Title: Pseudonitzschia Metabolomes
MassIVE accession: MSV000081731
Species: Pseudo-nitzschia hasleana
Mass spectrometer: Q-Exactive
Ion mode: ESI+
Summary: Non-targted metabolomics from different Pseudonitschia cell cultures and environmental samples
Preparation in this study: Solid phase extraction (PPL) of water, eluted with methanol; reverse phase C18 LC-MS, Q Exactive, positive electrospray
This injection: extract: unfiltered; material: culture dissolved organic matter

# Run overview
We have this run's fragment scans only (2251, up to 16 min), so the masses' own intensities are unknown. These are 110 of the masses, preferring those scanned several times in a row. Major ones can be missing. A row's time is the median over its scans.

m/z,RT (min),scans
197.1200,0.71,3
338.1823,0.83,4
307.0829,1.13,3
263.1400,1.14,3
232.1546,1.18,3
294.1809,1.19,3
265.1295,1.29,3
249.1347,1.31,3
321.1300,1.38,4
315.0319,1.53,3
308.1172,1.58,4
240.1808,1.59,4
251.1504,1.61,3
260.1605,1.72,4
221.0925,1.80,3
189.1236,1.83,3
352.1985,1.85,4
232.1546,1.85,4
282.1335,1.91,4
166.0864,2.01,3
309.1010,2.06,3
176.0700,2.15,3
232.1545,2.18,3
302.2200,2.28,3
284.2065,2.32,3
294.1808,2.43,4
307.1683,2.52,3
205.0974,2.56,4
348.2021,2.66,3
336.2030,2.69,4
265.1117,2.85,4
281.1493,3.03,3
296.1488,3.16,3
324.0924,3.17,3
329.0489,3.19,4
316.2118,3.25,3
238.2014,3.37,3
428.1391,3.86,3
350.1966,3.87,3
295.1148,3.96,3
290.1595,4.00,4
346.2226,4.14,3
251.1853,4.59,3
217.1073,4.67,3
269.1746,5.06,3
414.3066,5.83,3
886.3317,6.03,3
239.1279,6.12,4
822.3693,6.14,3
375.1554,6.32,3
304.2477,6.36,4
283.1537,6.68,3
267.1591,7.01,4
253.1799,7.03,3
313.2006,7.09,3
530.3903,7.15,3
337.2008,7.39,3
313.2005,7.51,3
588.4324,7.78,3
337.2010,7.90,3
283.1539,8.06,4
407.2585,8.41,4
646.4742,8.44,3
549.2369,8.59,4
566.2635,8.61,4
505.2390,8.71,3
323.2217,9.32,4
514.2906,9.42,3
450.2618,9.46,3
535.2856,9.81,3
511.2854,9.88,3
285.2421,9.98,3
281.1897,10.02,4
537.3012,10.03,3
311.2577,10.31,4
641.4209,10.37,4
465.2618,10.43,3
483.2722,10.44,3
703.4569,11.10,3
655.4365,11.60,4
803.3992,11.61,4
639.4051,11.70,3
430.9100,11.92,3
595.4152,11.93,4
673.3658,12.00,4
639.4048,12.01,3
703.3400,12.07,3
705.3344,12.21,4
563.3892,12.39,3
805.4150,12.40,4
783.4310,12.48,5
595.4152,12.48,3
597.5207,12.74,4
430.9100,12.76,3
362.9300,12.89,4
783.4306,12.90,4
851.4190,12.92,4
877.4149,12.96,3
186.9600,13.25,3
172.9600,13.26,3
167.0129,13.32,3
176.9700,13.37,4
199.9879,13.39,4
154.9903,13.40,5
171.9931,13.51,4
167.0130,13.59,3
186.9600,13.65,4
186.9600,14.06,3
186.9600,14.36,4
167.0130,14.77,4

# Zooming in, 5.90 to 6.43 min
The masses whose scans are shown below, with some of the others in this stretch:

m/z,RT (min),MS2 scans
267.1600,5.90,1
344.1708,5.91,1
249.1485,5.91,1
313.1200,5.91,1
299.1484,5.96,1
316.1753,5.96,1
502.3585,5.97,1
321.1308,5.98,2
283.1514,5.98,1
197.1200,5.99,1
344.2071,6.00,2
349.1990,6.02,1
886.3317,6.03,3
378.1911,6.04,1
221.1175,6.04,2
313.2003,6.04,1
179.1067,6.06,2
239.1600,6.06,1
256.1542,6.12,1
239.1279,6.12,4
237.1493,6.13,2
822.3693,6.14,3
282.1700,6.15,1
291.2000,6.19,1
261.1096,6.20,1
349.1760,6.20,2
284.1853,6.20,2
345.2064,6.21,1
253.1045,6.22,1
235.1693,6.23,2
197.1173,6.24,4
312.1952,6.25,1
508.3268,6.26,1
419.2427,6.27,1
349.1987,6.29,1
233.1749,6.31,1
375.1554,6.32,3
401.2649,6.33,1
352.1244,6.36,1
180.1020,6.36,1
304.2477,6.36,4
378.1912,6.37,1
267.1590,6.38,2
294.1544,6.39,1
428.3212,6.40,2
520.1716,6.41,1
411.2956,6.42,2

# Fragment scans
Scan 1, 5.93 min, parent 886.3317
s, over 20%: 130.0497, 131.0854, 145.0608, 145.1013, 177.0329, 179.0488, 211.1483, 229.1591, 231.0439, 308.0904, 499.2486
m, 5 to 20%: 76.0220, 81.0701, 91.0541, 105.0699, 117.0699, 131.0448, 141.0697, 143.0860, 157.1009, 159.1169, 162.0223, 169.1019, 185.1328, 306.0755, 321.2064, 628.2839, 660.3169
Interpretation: Fragments with one fitting formula: 169.1019 C13H13+, 159.1169 C12H15+, 157.1009 C12H13+, 145.1013 C11H13+, 145.0608 C5H9N2O3+, 143.0860 C11H11+, 141.0697 C11H9+, 131.0854 C10H11+, 130.0497 C5H8NO3+, 117.0699 C9H9+, 105.0699 C8H9+, 91.0541 C7H7+, 81.0701 C6H9+.

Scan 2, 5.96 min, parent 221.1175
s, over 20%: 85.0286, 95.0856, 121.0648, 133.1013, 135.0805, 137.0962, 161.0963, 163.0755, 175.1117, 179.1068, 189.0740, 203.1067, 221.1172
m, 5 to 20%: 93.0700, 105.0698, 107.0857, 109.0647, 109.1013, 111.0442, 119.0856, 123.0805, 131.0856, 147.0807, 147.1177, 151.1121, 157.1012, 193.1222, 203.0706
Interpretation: Composition C13H17O3+; not identified further.
Assigned peaks:
  85.0286 = C4H5O2+ (loss of C9H12O)
  93.0700 = C7H9+ (loss of C6H8O3)
  95.0856 = C7H11+ (loss of C6H6O3)
  105.0698 = C8H9+ (loss of C5H8O3)
  107.0857 = C8H11+ (loss of C5H6O3)
  109.0647 = C7H9O+ (loss of C6H8O2)
  109.1013 = C8H13+ (loss of C5H4O3)
  111.0442 = C6H7O2+ (loss of C7H10O)
  119.0856 = C9H11+ (loss of C4H6O3)
  121.0648 = C8H9O+ (loss of C5H8O2)
  123.0805 = C8H11O+ (loss of C5H6O2)
  131.0856 = C10H11+ (loss of C3H6O3)
  133.1013 = C10H13+ (loss of C3H4O3)
  135.0805 = C9H11O+ (loss of C4H6O2)
  137.0962 = C9H13O+ (loss of C4H4O2)
  147.0807 = C10H11O+ (loss of C3H6O2)
  147.1177 = C11H15+ (loss of C2H2O3)
  151.1121 = C10H15O+ (loss of C3H2O2)
  157.1012 = C12H13+ (loss of CH2O2 + H2O)
  161.0963 = C11H13O+ (loss of C2H4O2)
  163.0755 = C10H11O2+ (loss of C3H6O)
  175.1117 = C12H15O+ (loss of CH2O2)
  179.1068 = C11H15O2+ (loss of C2H2O)
  193.1222 = C12H17O2+ (loss of CO)
  203.1067 = C13H15O2+ (loss of H2O)
  221.1172 = precursor

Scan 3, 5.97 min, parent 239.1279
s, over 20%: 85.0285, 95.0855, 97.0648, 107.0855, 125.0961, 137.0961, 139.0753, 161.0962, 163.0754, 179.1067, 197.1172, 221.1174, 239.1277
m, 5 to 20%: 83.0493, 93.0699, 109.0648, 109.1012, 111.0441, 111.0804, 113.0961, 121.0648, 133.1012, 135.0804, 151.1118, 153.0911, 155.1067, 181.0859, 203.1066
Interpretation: Composition C13H19O4+; not identified further.
Assigned peaks:
  83.0493 = C5H7O+ (loss of C8H12O3)
  85.0285 = C4H5O2+ (loss of C9H14O2)
  93.0699 = C7H9+ (loss of C6H10O4)
  95.0855 = C7H11+ (loss of C6H8O4)
  97.0648 = C6H9O+ (loss of C7H10O3)
  107.0855 = C8H11+ (loss of C5H8O4)
  109.0648 = C7H9O+ (loss of C6H10O3)
  109.1012 = C8H13+ (loss of C5H6O4)
  111.0441 = C6H7O2+ (loss of C7H12O2)
  111.0804 = C7H11O+ (loss of C6H8O3)
  113.0961 = C7H13O+ (loss of C6H6O3)
  121.0648 = C8H9O+ (loss of C5H10O3)
  125.0961 = C8H13O+ (loss of C5H6O3)
  133.1012 = C10H13+ (loss of C3H6O4)
  135.0804 = C9H11O+ (loss of C4H8O3)
  137.0961 = C9H13O+ (loss of C4H6O3)
  139.0753 = C8H11O2+ (loss of C5H8O2)
  151.1118 = C10H15O+ (loss of C3H4O3)
  153.0911 = C9H13O2+ (loss of C4H6O2)
  155.1067 = C9H15O2+ (loss of C4H4O2)
  161.0962 = C11H13O+ (loss of C2H6O3)
  163.0754 = C10H11O2+ (loss of C3H8O2)
  179.1067 = C11H15O2+ (loss of C2H4O2)
  181.0859 = C10H13O3+ (loss of C3H6O)
  197.1172 = C11H17O3+ (loss of C2H2O)
  203.1066 = C13H15O2+ (loss of 2 H2O)
  221.1174 = C13H17O3+ (loss of H2O)
  239.1277 = precursor

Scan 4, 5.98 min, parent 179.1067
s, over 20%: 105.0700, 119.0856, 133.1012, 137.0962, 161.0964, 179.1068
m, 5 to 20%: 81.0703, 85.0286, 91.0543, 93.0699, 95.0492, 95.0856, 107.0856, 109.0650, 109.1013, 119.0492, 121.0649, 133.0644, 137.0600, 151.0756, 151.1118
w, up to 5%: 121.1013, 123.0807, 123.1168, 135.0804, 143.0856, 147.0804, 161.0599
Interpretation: Composition C11H15O2+; not identified further. Possibly formed in the source.
Assigned peaks:
  81.0703 = C6H9+ (loss of C5H6O2)
  85.0286 = C4H5O2+ (loss of C7H10)
  91.0543 = C7H7+ (loss of C4H8O2)
  93.0699 = C7H9+ (loss of C4H6O2)
  95.0492 = C6H7O+ (loss of C5H8O)
  95.0856 = C7H11+ (loss of C4H4O2)
  105.0700 = C8H9+ (loss of C3H6O2)
  107.0856 = C8H11+ (loss of C3H4O2)
  109.0650 = C7H9O+ (loss of C4H6O)
  109.1013 = C8H13+ (loss of C3H2O2)
  119.0492 = C8H7O+ (loss of C3H8O)
  119.0856 = C9H11+ (loss of C2H4O2)
  121.0649 = C8H9O+ (loss of C3H6O)
  121.1013 = C9H13+ (loss of C2H2O2)
  123.0807 = C8H11O+ (loss of C3H4O)
  123.1168 = C9H15+ (loss of C2O2)
  133.0644 = C9H9O+ (loss of C2H6O)
  133.1012 = C10H13+ (loss of CH2O2)
  135.0804 = C9H11O+ (loss of C2H4O)
  137.0600 = C8H9O2+ (loss of C3H6)
  137.0962 = C9H13O+ (loss of C2H2O)
  143.0856 = C11H11+ (loss of 2 H2O)
  147.0804 = C10H11O+ (loss of CH4O)
  151.0756 = C9H11O2+ (loss of C2H4)
  151.1118 = C10H15O+ (loss of CO)
  161.0964 = C11H13O+ (loss of H2O)
  179.1068 = precursor

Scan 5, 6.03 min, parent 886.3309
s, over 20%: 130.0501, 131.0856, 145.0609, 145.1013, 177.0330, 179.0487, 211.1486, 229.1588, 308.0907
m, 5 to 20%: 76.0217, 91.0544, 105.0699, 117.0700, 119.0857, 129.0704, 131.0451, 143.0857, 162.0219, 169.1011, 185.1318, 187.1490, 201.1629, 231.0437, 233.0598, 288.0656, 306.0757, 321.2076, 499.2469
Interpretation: Fragments with one fitting formula: 169.1011 C13H13+, 145.1013 C11H13+, 145.0609 C5H9N2O3+, 143.0857 C11H11+, 131.0856 C10H11+, 130.0501 C5H8NO3+, 129.0704 C10H9+, 119.0857 C9H11+, 117.0700 C9H9+, 105.0699 C8H9+, 91.0544 C7H7+.

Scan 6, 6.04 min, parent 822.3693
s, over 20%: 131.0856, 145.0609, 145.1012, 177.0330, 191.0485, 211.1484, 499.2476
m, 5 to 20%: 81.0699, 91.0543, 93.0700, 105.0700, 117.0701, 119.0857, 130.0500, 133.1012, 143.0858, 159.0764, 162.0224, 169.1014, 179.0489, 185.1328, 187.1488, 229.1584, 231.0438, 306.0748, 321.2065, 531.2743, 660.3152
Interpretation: Losses from the precursor: C6H10O5 to 660.3152. Fragments with one fitting formula: 169.1014 C13H13+, 159.0764 C6H11N2O3+, 145.1012 C11H13+, 145.0609 C5H9N2O3+, 143.0858 C11H11+, 133.1012 C10H13+, 131.0856 C10H11+, 130.0500 C5H8NO3+, 119.0857 C9H11+, 117.0701 C9H9+, 105.0700 C8H9+, 93.0700 C7H9+, 91.0543 C7H7+, 81.0699 C6H9+.

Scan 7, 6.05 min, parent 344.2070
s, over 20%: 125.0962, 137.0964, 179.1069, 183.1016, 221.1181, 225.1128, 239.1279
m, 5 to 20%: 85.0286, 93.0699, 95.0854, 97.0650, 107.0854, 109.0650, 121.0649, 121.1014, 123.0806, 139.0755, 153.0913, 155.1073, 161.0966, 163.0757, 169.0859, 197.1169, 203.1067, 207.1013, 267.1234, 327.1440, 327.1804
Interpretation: Ion C17H30NO6+, likely [M+NH4]+ of C17H26O6; structure open.
Assigned peaks:
  85.0286 = C4H5O2+
  93.0699 = C7H9+
  95.0854 = C7H11+
  97.0650 = C6H9O+
  107.0854 = C8H11+
  109.0650 = C7H9O+
  121.0649 = C8H9O+
  121.1014 = C9H13+
  123.0806 = C8H11O+
  125.0962 = C8H13O+
  137.0964 = C9H13O+
  139.0755 = C8H11O2+
  153.0913 = C9H13O2+ (loss of C8H17NO4)
  155.1073 = C9H15O2+ (loss of C8H15NO4)
  161.0966 = C11H13O+
  163.0757 = C10H11O2+
  169.0859 = C9H13O3+ (loss of C8H17NO3)
  179.1069 = C11H15O2+ (loss of C6H15NO4)
  183.1016 = C10H15O3+ (loss of C7H15NO3)
  197.1169 = C11H17O3+ (loss of C6H13NO3)
  225.1128 = C12H17O4+ (loss of C5H13NO2)
  239.1279 = C13H19O4+ (loss of C4H11NO2)
  267.1234 = C14H19O5+
  327.1804 = C17H27O6+ (loss of NH3)

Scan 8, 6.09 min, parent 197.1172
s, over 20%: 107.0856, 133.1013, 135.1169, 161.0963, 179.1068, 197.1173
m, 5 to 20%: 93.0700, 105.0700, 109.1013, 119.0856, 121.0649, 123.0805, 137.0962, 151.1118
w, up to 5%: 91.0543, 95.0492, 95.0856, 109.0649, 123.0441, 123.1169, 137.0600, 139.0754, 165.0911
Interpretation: Putatively Loliolide (C11H16O3, [M+H]+): CC1(C)CC(O)CC2(C)OC(=O)C=C12.
Assigned peaks:
  91.0543 = C7H7+ (loss of C4H10O3)
  93.0700 = C7H9+ (loss of C4H8O3)
  95.0492 = C6H7O+ (loss of C5H10O2)
  95.0856 = C7H11+ (loss of C4H6O3)
  105.0700 = C8H9+ (loss of C3H8O3)
  107.0856 = C8H11+ (loss of C3H6O3)
  109.0649 = C7H9O+ (loss of C4H8O2)
  109.1013 = C8H13+ (loss of C3H4O3)
  119.0856 = C9H11+ (loss of C2H6O3)
  121.0649 = C8H9O+ (loss of C3H8O2)
  123.0441 = C7H7O2+ (loss of C4H10O)
  123.0805 = C8H11O+ (loss of C3H6O2)
  123.1169 = C9H15+ (loss of C2H2O3)
  133.1013 = C10H13+ (loss of CH2O2 + H2O)
  135.1169 = C10H15+ (loss of CH2O3)
  137.0600 = C8H9O2+ (loss of C3H8O)
  137.0962 = C9H13O+ (loss of C2H4O2)
  151.1118 = C10H15O+ (loss of CH2O2)
  161.0963 = C11H13O+ (loss of 2 H2O)
  179.1068 = C11H15O2+ (loss of H2O)
  197.1173 = precursor

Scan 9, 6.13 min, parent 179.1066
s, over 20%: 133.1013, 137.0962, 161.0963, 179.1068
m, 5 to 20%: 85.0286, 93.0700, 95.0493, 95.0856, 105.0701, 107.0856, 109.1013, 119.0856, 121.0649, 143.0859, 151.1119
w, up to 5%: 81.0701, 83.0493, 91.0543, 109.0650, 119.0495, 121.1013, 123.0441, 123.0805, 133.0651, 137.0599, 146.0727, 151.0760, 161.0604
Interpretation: Composition C11H15O2+; not identified further. Possibly formed in the source.
Assigned peaks:
  81.0701 = C6H9+ (loss of C5H6O2)
  85.0286 = C4H5O2+ (loss of C7H10)
  91.0543 = C7H7+ (loss of C4H8O2)
  93.0700 = C7H9+ (loss of C4H6O2)
  95.0493 = C6H7O+ (loss of C5H8O)
  95.0856 = C7H11+ (loss of C4H4O2)
  105.0701 = C8H9+ (loss of C3H6O2)
  107.0856 = C8H11+ (loss of C3H4O2)
  109.0650 = C7H9O+ (loss of C4H6O)
  109.1013 = C8H13+ (loss of C3H2O2)
  119.0495 = C8H7O+ (loss of C3H8O)
  119.0856 = C9H11+ (loss of C2H4O2)
  121.0649 = C8H9O+ (loss of C3H6O)
  121.1013 = C9H13+ (loss of C2H2O2)
  123.0441 = C7H7O2+ (loss of C4H8)
  123.0805 = C8H11O+ (loss of C3H4O)
  133.0651 = C9H9O+ (loss of C2H6O)
  133.1013 = C10H13+ (loss of CH2O2)
  137.0599 = C8H9O2+ (loss of C3H6)
  137.0962 = C9H13O+ (loss of C2H2O)
  143.0859 = C11H11+ (loss of 2 H2O)
  151.0760 = C9H11O2+ (loss of C2H4)
  151.1119 = C10H15O+ (loss of CO)
  161.0963 = C11H13O+ (loss of H2O)
  179.1068 = precursor

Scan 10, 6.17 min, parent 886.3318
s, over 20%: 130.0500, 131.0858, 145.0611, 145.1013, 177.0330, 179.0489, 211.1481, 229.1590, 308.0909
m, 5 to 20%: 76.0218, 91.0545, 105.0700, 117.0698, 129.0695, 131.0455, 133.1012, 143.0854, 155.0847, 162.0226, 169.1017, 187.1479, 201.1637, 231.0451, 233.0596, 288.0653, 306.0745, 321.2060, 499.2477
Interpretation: Fragments with one fitting formula: 169.1017 C13H13+, 145.1013 C11H13+, 145.0611 C5H9N2O3+, 143.0854 C11H11+, 133.1012 C10H13+, 131.0858 C10H11+, 130.0500 C5H8NO3+, 129.0695 C10H9+, 117.0698 C9H9+, 105.0700 C8H9+, 91.0545 C7H7+.

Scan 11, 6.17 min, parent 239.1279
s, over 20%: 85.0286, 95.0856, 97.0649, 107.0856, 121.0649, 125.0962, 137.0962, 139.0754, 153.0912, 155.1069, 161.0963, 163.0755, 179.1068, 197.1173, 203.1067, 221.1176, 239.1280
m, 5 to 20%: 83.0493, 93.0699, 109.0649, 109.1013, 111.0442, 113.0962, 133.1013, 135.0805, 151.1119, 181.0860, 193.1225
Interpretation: Composition C13H19O4+; not identified further.
Assigned peaks:
  83.0493 = C5H7O+ (loss of C8H12O3)
  85.0286 = C4H5O2+ (loss of C9H14O2)
  93.0699 = C7H9+ (loss of C6H10O4)
  95.0856 = C7H11+ (loss of C6H8O4)
  97.0649 = C6H9O+ (loss of C7H10O3)
  107.0856 = C8H11+ (loss of C5H8O4)
  109.0649 = C7H9O+ (loss of C6H10O3)
  109.1013 = C8H13+ (loss of C5H6O4)
  111.0442 = C6H7O2+ (loss of C7H12O2)
  113.0962 = C7H13O+ (loss of C6H6O3)
  121.0649 = C8H9O+ (loss of C5H10O3)
  125.0962 = C8H13O+ (loss of C5H6O3)
  133.1013 = C10H13+ (loss of C3H6O4)
  135.0805 = C9H11O+ (loss of C4H8O3)
  137.0962 = C9H13O+ (loss of C4H6O3)
  139.0754 = C8H11O2+ (loss of C5H8O2)
  151.1119 = C10H15O+ (loss of C3H4O3)
  153.0912 = C9H13O2+ (loss of C4H6O2)
  155.1069 = C9H15O2+ (loss of C4H4O2)
  161.0963 = C11H13O+ (loss of C2H6O3)
  163.0755 = C10H11O2+ (loss of C3H8O2)
  179.1068 = C11H15O2+ (loss of C2H4O2)
  181.0860 = C10H13O3+ (loss of C3H6O)
  193.1225 = C12H17O2+ (loss of CH2O2)
  197.1173 = C11H17O3+ (loss of C2H2O)
  203.1067 = C13H15O2+ (loss of 2 H2O)
  221.1176 = C13H17O3+ (loss of H2O)
  239.1280 = precursor

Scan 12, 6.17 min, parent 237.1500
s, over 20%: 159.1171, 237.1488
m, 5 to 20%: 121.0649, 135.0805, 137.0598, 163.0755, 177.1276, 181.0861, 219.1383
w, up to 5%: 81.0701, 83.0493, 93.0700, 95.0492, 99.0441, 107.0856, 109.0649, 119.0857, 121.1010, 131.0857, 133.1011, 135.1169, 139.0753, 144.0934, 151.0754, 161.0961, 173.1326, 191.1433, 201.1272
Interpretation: Ion C14H21O3+, likely [M+H]+ of C14H20O3; structure open.
Assigned peaks:
  81.0701 = C6H9+ (loss of C8H12O3)
  83.0493 = C5H7O+ (loss of C9H14O2)
  93.0700 = C7H9+ (loss of C7H12O3)
  95.0492 = C6H7O+ (loss of C8H14O2)
  99.0441 = C5H7O2+ (loss of C9H14O)
  107.0856 = C8H11+ (loss of C6H10O3)
  109.0649 = C7H9O+ (loss of C7H12O2)
  119.0857 = C9H11+ (loss of C5H10O3)
  121.0649 = C8H9O+ (loss of C6H12O2)
  121.1010 = C9H13+ (loss of C5H8O3)
  131.0857 = C10H11+ (loss of C4H10O3)
  133.1011 = C10H13+ (loss of C4H8O3)
  135.0805 = C9H11O+ (loss of C5H10O2)
  135.1169 = C10H15+ (loss of C4H6O3)
  137.0598 = C8H9O2+ (loss of C6H12O)
  139.0753 = C8H11O2+ (loss of C6H10O)
  151.0754 = C9H11O2+ (loss of C5H10O)
  159.1171 = C12H15+ (loss of C2H6O3)
  161.0961 = C11H13O+ (loss of C3H8O2)
  163.0755 = C10H11O2+ (loss of C4H10O)
  173.1326 = C13H17+ (loss of CH2O2 + H2O)
  177.1276 = C12H17O+ (loss of C2H4O2)
  181.0861 = C10H13O3+ (loss of C4H8)
  191.1433 = C13H19O+ (loss of CH2O2)
  201.1272 = C14H17O+ (loss of 2 H2O)
  219.1383 = C14H19O2+ (loss of H2O)
  237.1488 = precursor

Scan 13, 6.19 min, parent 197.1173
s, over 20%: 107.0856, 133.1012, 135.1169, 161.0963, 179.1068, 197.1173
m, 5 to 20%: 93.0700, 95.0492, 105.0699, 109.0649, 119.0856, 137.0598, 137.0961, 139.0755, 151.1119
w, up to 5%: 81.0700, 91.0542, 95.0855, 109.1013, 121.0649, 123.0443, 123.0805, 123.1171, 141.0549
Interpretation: Loliolide, C11H16O3, [M+H]+, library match (level 2). SMILES CC1(C)CC(O)CC2(C)OC(=O)C=C12.
Assigned peaks:
  81.0700 = C6H9+ (loss of C5H8O3)
  91.0542 = C7H7+ (loss of C4H10O3)
  93.0700 = C7H9+ (loss of C4H8O3)
  95.0492 = C6H7O+ (loss of C5H10O2)
  95.0855 = C7H11+ (loss of C4H6O3)
  105.0699 = C8H9+ (loss of C3H8O3)
  107.0856 = C8H11+ (loss of C3H6O3)
  109.0649 = C7H9O+ (loss of C4H8O2)
  109.1013 = C8H13+ (loss of C3H4O3)
  119.0856 = C9H11+ (loss of C2H6O3)
  121.0649 = C8H9O+ (loss of C3H8O2)
  123.0443 = C7H7O2+ (loss of C4H10O)
  123.0805 = C8H11O+ (loss of C3H6O2)
  123.1171 = C9H15+ (loss of C2H2O3)
  133.1012 = C10H13+ (loss of CH2O2 + H2O)
  135.1169 = C10H15+ (loss of CH2O3)
  137.0598 = C8H9O2+ (loss of C3H8O)
  137.0961 = C9H13O+ (loss of C2H4O2)
  151.1119 = C10H15O+ (loss of CH2O2)
  161.0963 = C11H13O+ (loss of 2 H2O)
  179.1068 = C11H15O2+ (loss of H2O)
  197.1173 = precursor

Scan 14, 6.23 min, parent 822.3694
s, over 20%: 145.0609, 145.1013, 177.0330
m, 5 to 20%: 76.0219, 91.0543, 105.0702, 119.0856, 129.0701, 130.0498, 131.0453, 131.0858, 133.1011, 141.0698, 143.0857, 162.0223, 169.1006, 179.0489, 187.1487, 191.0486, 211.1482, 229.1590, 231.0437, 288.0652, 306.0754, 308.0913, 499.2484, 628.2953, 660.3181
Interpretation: Fragments with one fitting formula: 145.1013 C11H13+, 145.0609 C5H9N2O3+, 143.0857 C11H11+, 141.0698 C11H9+, 133.1011 C10H13+, 131.0858 C10H11+, 130.0498 C5H8NO3+, 129.0701 C10H9+, 119.0856 C9H11+, 105.0702 C8H9+, 91.0543 C7H7+.

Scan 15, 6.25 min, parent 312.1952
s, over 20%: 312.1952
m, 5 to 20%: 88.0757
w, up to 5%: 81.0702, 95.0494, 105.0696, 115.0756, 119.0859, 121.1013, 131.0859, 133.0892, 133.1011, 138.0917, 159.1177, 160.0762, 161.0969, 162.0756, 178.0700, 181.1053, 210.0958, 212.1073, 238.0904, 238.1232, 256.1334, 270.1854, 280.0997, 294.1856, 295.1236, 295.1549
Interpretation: Losses from the precursor: H2O to 294.1856, C2H2O to 270.1854, C4H8 to 256.1334. Ranked ion formulas (unconfirmed): C20H26NO2+ 0.76. The first would be C20H25NO2 as [M+H]+. Assuming C20H26NO2+: assigned product ions: 294.1856 C20H24NO+, 270.1854 C18H24NO+, 256.1334 C16H18NO2+, 238.1232 C16H16NO+, 212.1073 C14H14NO+, 161.0969 C11H13O+, 160.0762 C10H10NO+, 159.1177 C12H15+, 138.0917 C8H12NO+, 133.1011 C10H13+, 131.0859 C10H11+, 121.1013 C9H13+, 119.0859 C9H11+, 115.0756 C6H11O2+, 105.0696 C8H9+, 95.0494 C6H7O+, 88.0757 C4H10NO+, 81.0702 C6H9+.

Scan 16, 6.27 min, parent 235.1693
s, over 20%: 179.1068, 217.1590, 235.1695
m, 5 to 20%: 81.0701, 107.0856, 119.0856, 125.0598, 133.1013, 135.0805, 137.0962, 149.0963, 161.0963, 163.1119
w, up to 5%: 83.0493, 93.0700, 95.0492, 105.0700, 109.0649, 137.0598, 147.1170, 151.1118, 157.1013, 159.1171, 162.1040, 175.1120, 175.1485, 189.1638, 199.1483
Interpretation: Composition C15H23O2+; not identified further.
Assigned peaks:
  81.0701 = C6H9+ (loss of C9H14O2)
  83.0493 = C5H7O+ (loss of C10H16O)
  95.0492 = C6H7O+ (loss of C9H16O)
  105.0700 = C8H9+ (loss of C7H14O2)
  107.0856 = C8H11+ (loss of C7H12O2)
  109.0649 = C7H9O+ (loss of C8H14O)
  119.0856 = C9H11+ (loss of C6H12O2)
  125.0598 = C7H9O2+ (loss of C8H14)
  133.1013 = C10H13+ (loss of C5H10O2)
  135.0805 = C9H11O+ (loss of C6H12O)
  137.0598 = C8H9O2+ (loss of C7H14)
  137.0962 = C9H13O+ (loss of C6H10O)
  147.1170 = C11H15+ (loss of C4H8O2)
  149.0963 = C10H13O+ (loss of C5H10O)
  151.1118 = C10H15O+ (loss of C5H8O)
  159.1171 = C12H15+ (loss of C3H8O2)
  161.0963 = C11H13O+ (loss of C4H10O)
  163.1119 = C11H15O+ (loss of C4H8O)
  175.1120 = C12H15O+ (loss of C3H8O)
  175.1485 = C13H19+ (loss of C2H4O2)
  179.1068 = C11H15O2+ (loss of C4H8)
  199.1483 = C15H19+ (loss of 2 H2O)
  217.1590 = C15H21O+ (loss of H2O)
  235.1695 = precursor

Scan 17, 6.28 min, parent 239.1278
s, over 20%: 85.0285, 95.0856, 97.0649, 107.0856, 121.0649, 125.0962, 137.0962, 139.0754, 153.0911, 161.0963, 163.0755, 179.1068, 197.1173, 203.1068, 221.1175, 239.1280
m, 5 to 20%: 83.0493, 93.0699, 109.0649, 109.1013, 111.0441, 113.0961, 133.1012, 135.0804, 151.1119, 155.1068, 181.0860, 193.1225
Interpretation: Composition C13H19O4+; not identified further.
Assigned peaks:
  83.0493 = C5H7O+ (loss of C8H12O3)
  85.0285 = C4H5O2+ (loss of C9H14O2)
  93.0699 = C7H9+ (loss of C6H10O4)
  95.0856 = C7H11+ (loss of C6H8O4)
  97.0649 = C6H9O+ (loss of C7H10O3)
  107.0856 = C8H11+ (loss of C5H8O4)
  109.0649 = C7H9O+ (loss of C6H10O3)
  109.1013 = C8H13+ (loss of C5H6O4)
  111.0441 = C6H7O2+ (loss of C7H12O2)
  113.0961 = C7H13O+ (loss of C6H6O3)
  121.0649 = C8H9O+ (loss of C5H10O3)
  125.0962 = C8H13O+ (loss of C5H6O3)
  133.1012 = C10H13+ (loss of C3H6O4)
  135.0804 = C9H11O+ (loss of C4H8O3)
  137.0962 = C9H13O+ (loss of C4H6O3)
  139.0754 = C8H11O2+ (loss of C5H8O2)
  151.1119 = C10H15O+ (loss of C3H4O3)
  153.0911 = C9H13O2+ (loss of C4H6O2)
  155.1068 = C9H15O2+ (loss of C4H4O2)
  161.0963 = C11H13O+ (loss of C2H6O3)
  163.0755 = C10H11O2+ (loss of C3H8O2)
  179.1068 = C11H15O2+ (loss of C2H4O2)
  181.0860 = C10H13O3+ (loss of C3H6O)
  193.1225 = C12H17O2+ (loss of CH2O2)
  197.1173 = C11H17O3+ (loss of C2H2O)
  203.1068 = C13H15O2+ (loss of 2 H2O)
  221.1175 = C13H17O3+ (loss of H2O)
  239.1280 = precursor

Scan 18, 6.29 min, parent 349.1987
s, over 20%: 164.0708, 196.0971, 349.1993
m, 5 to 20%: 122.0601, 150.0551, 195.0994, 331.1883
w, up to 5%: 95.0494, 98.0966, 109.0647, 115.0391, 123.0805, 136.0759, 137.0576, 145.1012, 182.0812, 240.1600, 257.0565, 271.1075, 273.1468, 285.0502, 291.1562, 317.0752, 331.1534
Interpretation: Best ion formula, uncertain: C18H30NaO5+.

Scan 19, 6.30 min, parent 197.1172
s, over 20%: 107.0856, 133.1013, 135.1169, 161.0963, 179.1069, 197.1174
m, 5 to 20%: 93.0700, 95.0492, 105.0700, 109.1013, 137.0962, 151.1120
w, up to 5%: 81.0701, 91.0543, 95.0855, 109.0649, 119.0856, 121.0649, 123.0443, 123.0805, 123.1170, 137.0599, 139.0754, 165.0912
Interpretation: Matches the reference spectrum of Loliolide. Formula C11H16O3, ion [M+H]+, structure CC1(C)CC(O)CC2(C)OC(=O)C=C12.
Assigned peaks:
  81.0701 = C6H9+ (loss of C5H8O3)
  91.0543 = C7H7+ (loss of C4H10O3)
  93.0700 = C7H9+ (loss of C4H8O3)
  95.0492 = C6H7O+ (loss of C5H10O2)
  95.0855 = C7H11+ (loss of C4H6O3)
  105.0700 = C8H9+ (loss of C3H8O3)
  107.0856 = C8H11+ (loss of C3H6O3)
  109.0649 = C7H9O+ (loss of C4H8O2)
  109.1013 = C8H13+ (loss of C3H4O3)
  119.0856 = C9H11+ (loss of C2H6O3)
  121.0649 = C8H9O+ (loss of C3H8O2)
  123.0443 = C7H7O2+ (loss of C4H10O)
  123.0805 = C8H11O+ (loss of C3H6O2)
  123.1170 = C9H15+ (loss of C2H2O3)
  133.1013 = C10H13+ (loss of CH2O2 + H2O)
  135.1169 = C10H15+ (loss of CH2O3)
  137.0599 = C8H9O2+ (loss of C3H8O)
  137.0962 = C9H13O+ (loss of C2H4O2)
  151.1120 = C10H15O+ (loss of CH2O2)
  161.0963 = C11H13O+ (loss of 2 H2O)
  179.1069 = C11H15O2+ (loss of H2O)
  197.1174 = precursor

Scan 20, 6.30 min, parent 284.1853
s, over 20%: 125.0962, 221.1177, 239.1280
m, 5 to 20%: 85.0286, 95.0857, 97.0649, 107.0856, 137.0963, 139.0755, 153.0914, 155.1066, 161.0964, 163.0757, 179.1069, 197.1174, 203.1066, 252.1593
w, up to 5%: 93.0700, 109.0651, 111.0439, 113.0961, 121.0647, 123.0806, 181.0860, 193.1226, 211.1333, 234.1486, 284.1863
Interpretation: Best ion formula, uncertain: C15H26NO4+. This ion alone may not settle the call.
Assigned peaks:
  85.0286 = C4H5O2+ (loss of C11H21NO2)
  95.0857 = C7H11+ (loss of C8H15NO4)
  97.0649 = C6H9O+ (loss of C9H17NO3)
  107.0856 = C8H11+ (loss of C7H15NO4)
  121.0647 = C8H9O+ (loss of C7H17NO3)
  123.0806 = C8H11O+ (loss of C7H15NO3)
  125.0962 = C8H13O+ (loss of C7H13NO3)
  137.0963 = C9H13O+ (loss of C6H13NO3)
  139.0755 = C8H11O2+ (loss of C7H15NO2)
  153.0914 = C9H13O2+ (loss of C6H13NO2)
  155.1066 = C9H15O2+ (loss of C6H11NO2)
  179.1069 = C11H15O2+ (loss of C4H11NO2)
  197.1174 = C11H17O3+ (loss of C4H9NO)
  203.1066 = C13H15O2+
  221.1177 = C13H17O3+
  239.1280 = C13H19O4+ (loss of C2H7N)
  252.1593 = C14H22NO3+ (loss of CH4O)
  284.1863 = precursor

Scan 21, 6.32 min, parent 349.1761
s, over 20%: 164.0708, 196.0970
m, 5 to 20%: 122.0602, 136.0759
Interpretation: Best ion formula, uncertain: C18H25N2O5+.
Assigned peaks:
  122.0602 = C7H8NO+
  136.0759 = C8H10NO+
  164.0708 = C9H10NO2+ (loss of C9H15NO3)
  196.0970 = C10H14NO3+ (loss of C8H11NO2)

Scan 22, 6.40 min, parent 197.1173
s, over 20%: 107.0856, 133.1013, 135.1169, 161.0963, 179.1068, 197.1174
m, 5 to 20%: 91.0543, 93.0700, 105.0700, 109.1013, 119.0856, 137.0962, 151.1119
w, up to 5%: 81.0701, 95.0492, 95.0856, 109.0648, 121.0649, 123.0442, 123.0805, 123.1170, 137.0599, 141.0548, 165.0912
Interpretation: Loliolide, C11H16O3, [M+H]+, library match (level 2). SMILES CC1(C)CC(O)CC2(C)OC(=O)C=C12.
Assigned peaks:
  81.0701 = C6H9+ (loss of C5H8O3)
  91.0543 = C7H7+ (loss of C4H10O3)
  93.0700 = C7H9+ (loss of C4H8O3)
  95.0492 = C6H7O+ (loss of C5H10O2)
  95.0856 = C7H11+ (loss of C4H6O3)
  105.0700 = C8H9+ (loss of C3H8O3)
  107.0856 = C8H11+ (loss of C3H6O3)
  109.0648 = C7H9O+ (loss of C4H8O2)
  109.1013 = C8H13+ (loss of C3H4O3)
  119.0856 = C9H11+ (loss of C2H6O3)
  121.0649 = C8H9O+ (loss of C3H8O2)
  123.0442 = C7H7O2+ (loss of C4H10O)
  123.0805 = C8H11O+ (loss of C3H6O2)
  123.1170 = C9H15+ (loss of C2H2O3)
  133.1013 = C10H13+ (loss of CH2O2 + H2O)
  135.1169 = C10H15+ (loss of CH2O3)
  137.0599 = C8H9O2+ (loss of C3H8O)
  137.0962 = C9H13O+ (loss of C2H4O2)
  151.1119 = C10H15O+ (loss of CH2O2)
  161.0963 = C11H13O+ (loss of 2 H2O)
  179.1068 = C11H15O2+ (loss of H2O)
  197.1174 = precursor

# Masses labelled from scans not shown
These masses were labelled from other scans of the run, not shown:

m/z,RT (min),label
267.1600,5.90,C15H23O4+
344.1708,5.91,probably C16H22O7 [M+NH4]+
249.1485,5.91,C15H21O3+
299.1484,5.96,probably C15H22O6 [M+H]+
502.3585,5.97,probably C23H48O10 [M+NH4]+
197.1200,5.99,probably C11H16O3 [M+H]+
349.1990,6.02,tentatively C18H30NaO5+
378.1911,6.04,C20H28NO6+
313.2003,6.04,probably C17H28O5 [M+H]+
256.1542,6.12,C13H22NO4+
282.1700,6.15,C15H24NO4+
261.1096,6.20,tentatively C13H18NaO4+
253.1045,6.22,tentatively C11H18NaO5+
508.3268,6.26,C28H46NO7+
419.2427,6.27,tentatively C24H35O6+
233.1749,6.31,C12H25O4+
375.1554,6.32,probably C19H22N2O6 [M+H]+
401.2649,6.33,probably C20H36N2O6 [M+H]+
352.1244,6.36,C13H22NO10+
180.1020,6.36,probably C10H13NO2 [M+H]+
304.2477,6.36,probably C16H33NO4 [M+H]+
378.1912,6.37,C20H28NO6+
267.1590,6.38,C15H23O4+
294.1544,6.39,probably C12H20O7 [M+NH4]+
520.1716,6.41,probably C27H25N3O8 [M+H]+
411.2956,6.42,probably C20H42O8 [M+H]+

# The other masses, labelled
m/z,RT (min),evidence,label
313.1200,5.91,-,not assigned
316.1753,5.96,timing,probably [M+NH4]+ of the molecule that gives 299.1484 (C15H22O6)
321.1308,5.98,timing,probably [M+Na]+ of the molecule that gives 299.1484 (C15H22O6)
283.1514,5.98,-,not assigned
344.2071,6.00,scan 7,probably C17H26O6 [M+NH4]+
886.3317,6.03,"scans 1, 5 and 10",not assigned
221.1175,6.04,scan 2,C13H17O3+
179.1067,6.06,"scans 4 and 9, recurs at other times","C11H15O2+ (perhaps background, or a peak's tail)"
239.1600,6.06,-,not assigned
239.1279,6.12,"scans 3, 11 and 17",C13H19O4+
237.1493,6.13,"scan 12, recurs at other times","probably C14H20O3 [M+H]+ (perhaps background, or a peak's tail)"
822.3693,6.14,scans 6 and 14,not assigned
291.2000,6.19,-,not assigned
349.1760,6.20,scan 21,tentatively C18H25N2O5+
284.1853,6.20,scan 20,tentatively C15H26NO4+
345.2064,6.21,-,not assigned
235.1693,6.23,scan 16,C15H23O2+
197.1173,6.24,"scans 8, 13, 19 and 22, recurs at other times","putatively Loliolide, C11H16O3 [M+H]+ (perhaps background, or a peak's tail)"
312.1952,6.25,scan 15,not assigned
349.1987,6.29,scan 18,tentatively C18H30NaO5+
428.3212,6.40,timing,probably [M+NH4]+ of the molecule that gives 411.2956 (C20H42O8)

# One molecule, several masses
- At 5.96 min, 3 masses probably come from one molecule, C15H22O6: 299.1484 [M+H]+, 321.1308 [M+Na]+ and 316.1753 [M+NH4]+.
- At 6.42 min, 2 masses probably come from one molecule, C20H42O8: 411.2956 [M+H]+ and 428.3212 [M+NH4]+.